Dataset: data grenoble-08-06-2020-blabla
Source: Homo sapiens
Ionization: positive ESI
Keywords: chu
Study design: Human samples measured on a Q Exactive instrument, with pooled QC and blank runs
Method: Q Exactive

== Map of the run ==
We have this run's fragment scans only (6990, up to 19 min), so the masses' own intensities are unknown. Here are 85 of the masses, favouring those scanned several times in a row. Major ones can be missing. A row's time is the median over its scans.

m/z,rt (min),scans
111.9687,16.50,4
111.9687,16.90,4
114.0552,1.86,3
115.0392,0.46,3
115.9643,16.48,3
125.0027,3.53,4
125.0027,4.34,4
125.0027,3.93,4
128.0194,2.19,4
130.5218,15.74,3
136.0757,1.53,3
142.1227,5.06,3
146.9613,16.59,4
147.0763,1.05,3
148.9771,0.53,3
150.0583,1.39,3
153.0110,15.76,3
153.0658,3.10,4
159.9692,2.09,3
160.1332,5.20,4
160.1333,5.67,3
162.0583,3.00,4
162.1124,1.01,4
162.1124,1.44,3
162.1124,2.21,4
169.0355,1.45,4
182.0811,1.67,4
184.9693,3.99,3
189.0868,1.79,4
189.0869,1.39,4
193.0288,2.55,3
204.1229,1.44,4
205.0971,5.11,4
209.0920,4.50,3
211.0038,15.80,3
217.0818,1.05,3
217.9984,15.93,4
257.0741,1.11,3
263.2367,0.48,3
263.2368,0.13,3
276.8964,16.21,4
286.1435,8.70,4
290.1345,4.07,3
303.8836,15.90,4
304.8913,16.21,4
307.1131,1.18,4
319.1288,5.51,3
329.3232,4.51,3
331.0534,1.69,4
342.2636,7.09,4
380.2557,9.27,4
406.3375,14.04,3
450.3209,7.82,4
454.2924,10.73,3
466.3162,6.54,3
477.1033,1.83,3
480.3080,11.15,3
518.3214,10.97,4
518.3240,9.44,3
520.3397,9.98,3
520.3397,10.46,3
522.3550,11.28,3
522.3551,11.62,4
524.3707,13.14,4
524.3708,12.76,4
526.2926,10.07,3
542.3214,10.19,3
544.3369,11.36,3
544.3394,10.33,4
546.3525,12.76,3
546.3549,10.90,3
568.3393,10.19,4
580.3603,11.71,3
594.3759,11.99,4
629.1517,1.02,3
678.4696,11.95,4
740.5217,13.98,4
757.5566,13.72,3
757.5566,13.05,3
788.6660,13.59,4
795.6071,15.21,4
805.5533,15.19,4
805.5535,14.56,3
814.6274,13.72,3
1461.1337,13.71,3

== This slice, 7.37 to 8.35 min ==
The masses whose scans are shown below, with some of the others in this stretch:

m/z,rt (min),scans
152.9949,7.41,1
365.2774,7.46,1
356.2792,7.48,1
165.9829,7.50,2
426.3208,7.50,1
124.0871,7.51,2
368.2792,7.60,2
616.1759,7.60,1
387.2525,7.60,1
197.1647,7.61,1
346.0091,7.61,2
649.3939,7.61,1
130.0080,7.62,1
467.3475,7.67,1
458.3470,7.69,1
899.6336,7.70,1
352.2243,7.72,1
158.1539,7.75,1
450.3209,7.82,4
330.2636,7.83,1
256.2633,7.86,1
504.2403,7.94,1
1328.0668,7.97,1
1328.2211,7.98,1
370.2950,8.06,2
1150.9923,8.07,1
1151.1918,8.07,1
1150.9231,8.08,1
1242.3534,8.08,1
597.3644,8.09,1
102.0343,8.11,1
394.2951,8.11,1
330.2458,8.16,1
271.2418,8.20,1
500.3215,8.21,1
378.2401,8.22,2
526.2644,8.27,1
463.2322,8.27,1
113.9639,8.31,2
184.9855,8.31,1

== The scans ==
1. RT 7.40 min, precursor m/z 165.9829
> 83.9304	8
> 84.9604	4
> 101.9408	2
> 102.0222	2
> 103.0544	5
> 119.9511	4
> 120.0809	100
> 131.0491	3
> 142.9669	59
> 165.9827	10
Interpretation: Probably not a sample metabolite as such: chromium adduct ion, CrC4H6N2O2+.

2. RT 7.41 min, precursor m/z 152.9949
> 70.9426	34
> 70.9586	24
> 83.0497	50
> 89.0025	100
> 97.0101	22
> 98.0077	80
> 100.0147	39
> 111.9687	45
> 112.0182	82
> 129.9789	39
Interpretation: No confident formula. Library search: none.

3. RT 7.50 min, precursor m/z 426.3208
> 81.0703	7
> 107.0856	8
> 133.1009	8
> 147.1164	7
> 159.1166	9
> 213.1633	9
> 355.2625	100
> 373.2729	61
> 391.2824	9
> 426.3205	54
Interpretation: Composition C24H44NO5+; not identified further.

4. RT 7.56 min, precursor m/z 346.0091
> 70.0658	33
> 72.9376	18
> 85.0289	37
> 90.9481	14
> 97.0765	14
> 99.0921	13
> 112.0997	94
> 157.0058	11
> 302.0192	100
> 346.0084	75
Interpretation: Probably not a sample metabolite as such: iron adduct ion, FeC10H14N2O8+.

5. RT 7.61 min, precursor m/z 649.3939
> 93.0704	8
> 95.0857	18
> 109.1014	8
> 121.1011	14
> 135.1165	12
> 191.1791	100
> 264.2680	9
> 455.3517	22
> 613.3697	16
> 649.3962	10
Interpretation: Tentatively CC1(C)CC(O)C2(C(=O)O)CCC3(C)C(=CCC4C5(C)CCC(OC6OC(C(=O)O)C(O)C(O)C6O)C(C)(C)C5CCC43C)C2C1 or a related isomer (C36H56O10, [M+H]+).
Peak assignments: m/z 649.3962 precursor; m/z 191.1791 C14H23+; m/z 135.1165 C10H15+; m/z 121.1011 C9H13+; m/z 109.1014 C8H13+; m/z 95.0857 C7H11+; m/z 93.0704 C7H9+

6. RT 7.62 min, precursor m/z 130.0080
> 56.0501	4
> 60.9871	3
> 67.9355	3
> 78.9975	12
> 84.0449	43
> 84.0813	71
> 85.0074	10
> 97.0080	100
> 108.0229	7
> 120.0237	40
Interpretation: Probably not a sample metabolite as such: aluminium adduct ion, AlC3H5NO3+.

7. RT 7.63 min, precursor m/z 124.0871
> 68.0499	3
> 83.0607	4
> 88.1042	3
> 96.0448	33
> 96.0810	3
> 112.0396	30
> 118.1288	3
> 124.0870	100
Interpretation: Ion formula probably C6H10N3+. This spectrum alone may not be enough to confirm it.

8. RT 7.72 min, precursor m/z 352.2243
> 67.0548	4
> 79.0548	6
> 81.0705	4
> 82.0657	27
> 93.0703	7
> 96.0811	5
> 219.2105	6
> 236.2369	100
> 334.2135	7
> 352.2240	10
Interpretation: Composition C16H35NO5P+; not identified further.

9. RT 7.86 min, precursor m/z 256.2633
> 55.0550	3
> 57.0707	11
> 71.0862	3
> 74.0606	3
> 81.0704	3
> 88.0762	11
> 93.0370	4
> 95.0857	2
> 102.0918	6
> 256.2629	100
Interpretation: Likely Palmitamide, CCCCCCCCCCCCCCCC(N)=O or a close isomer (C16H33NO, [M+H]+). Class: Fatty Acyls.
Peak assignments: m/z 256.2629 precursor; m/z 102.0918 C5H12NO+; m/z 95.0857 C7H11+; m/z 88.0762 C4H10NO+; m/z 81.0704 C6H9+; m/z 74.0606 C3H8NO+; m/z 71.0862 C5H11+; m/z 57.0707 C4H9+; m/z 55.0550 C4H7+

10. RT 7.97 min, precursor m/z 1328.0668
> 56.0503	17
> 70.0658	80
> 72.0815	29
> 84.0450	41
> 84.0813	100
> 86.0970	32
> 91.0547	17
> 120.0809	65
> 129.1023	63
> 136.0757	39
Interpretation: Low-mass fragments fit 136.0757 C8H10NO+, 129.1023 C6H13N2O+, 120.0809 C8H10N+, 91.0547 C7H7+, 86.0970 C5H12N+, 84.0813 C5H10N+, 84.0450 C4H6NO+, 72.0815 C4H10N+, 70.0658 C4H8N+. No confident formula. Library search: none.

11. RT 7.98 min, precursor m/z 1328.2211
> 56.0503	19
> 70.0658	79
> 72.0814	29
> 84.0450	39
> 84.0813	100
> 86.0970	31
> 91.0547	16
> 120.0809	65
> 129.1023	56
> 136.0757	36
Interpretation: Low-mass fragments fit 136.0757 C8H10NO+, 129.1023 C6H13N2O+, 120.0809 C8H10N+, 91.0547 C7H7+, 86.0970 C5H12N+, 84.0813 C5H10N+, 84.0450 C4H6NO+, 72.0814 C4H10N+, 70.0658 C4H8N+. No confident formula. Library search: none.

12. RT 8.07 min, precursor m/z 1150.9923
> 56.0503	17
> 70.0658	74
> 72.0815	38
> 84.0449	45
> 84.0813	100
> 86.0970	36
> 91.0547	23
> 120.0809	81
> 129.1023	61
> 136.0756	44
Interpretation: Low-mass fragments fit 136.0756 C8H10NO+, 129.1023 C6H13N2O+, 120.0809 C8H10N+, 91.0547 C7H7+, 86.0970 C5H12N+, 84.0813 C5H10N+, 84.0449 C4H6NO+, 72.0815 C4H10N+, 70.0658 C4H8N+. No confident formula. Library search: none.

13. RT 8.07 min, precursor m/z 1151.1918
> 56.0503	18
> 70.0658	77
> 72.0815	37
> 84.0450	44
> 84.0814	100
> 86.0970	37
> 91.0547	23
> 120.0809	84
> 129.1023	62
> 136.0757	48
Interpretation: Low-mass fragments fit 136.0757 C8H10NO+, 129.1023 C6H13N2O+, 120.0809 C8H10N+, 91.0547 C7H7+, 86.0970 C5H12N+, 84.0814 C5H10N+, 84.0450 C4H6NO+, 72.0815 C4H10N+, 70.0658 C4H8N+. No confident formula. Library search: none.

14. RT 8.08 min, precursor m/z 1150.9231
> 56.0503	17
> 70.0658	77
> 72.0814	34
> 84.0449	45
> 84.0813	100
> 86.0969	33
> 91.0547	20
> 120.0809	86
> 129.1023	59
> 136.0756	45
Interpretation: Low-mass fragments fit 129.1023 C6H13N2O+, 120.0809 C8H10N+, 91.0547 C7H7+, 86.0969 C5H12N+, 84.0813 C5H10N+, 84.0449 C4H6NO+, 72.0814 C4H10N+, 70.0658 C4H8N+. No confident formula. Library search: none.

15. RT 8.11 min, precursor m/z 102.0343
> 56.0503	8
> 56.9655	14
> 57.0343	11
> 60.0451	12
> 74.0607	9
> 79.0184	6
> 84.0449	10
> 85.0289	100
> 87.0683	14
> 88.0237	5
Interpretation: No confident formula. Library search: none.

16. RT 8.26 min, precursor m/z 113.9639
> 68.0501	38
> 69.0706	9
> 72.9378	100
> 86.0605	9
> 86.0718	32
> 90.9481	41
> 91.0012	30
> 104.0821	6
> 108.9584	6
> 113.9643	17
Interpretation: Probably not a sample metabolite as such: iron adduct ion, FeC2H4NO+.

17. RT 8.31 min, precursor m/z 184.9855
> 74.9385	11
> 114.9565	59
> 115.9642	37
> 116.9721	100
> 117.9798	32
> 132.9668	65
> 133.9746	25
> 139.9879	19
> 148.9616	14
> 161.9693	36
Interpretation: Reads as inorganic or metal-containing ion.

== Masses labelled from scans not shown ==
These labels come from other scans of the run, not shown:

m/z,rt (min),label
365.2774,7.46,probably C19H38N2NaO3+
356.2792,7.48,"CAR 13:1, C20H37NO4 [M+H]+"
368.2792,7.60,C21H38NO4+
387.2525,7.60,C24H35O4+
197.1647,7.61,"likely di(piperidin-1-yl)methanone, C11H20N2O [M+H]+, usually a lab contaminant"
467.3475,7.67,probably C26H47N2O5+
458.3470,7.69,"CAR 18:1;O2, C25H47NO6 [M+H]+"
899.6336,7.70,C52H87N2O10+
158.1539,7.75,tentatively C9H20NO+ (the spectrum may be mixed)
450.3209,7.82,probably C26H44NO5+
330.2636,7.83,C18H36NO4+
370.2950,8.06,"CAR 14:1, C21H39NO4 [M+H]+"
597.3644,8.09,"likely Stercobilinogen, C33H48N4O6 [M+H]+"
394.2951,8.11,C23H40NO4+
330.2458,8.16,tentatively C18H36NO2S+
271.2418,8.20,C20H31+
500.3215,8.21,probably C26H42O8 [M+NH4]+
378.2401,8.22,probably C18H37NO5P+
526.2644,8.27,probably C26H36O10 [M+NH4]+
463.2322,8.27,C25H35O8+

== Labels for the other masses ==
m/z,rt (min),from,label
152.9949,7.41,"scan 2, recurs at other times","unknown (perhaps background, or a peak's tail)"
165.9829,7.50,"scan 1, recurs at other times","probably a chromium adduct ion (perhaps background, or a peak's tail)"
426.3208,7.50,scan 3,probably C24H44NO5+
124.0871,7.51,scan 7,tentatively C6H10N3+
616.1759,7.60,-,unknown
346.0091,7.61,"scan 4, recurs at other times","probably an iron adduct ion (perhaps background, or a peak's tail)"
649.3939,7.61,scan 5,"tentatively CC1(C)CC(O)C2(C(=O)O)CCC3(C)C(=CCC4C5(C)CCC(OC6OC(C(=O)O)C(O)C(O)C6O)C(C)(C)C5CCC43C)C2C1 or an isomer, C36H56O10 [M+H]+"
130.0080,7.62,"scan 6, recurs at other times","probably an aluminium adduct ion (perhaps background, or a peak's tail)"
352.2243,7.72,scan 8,probably C16H35NO5P+
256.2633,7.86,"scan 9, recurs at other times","likely Palmitamide or an isomer, C16H33NO [M+H]+, usually a lab contaminant (perhaps background, or a peak's tail)"
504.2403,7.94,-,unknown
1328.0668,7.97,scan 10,unknown
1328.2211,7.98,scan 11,unknown
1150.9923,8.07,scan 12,unknown
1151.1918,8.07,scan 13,unknown
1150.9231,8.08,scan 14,unknown
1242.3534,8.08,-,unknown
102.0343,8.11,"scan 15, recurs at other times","unknown (perhaps background, or a peak's tail)"
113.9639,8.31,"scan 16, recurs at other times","probably an iron adduct ion (perhaps background, or a peak's tail)"
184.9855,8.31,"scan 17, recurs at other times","probably an inorganic or metal-containing ion (perhaps background, or a peak's tail)"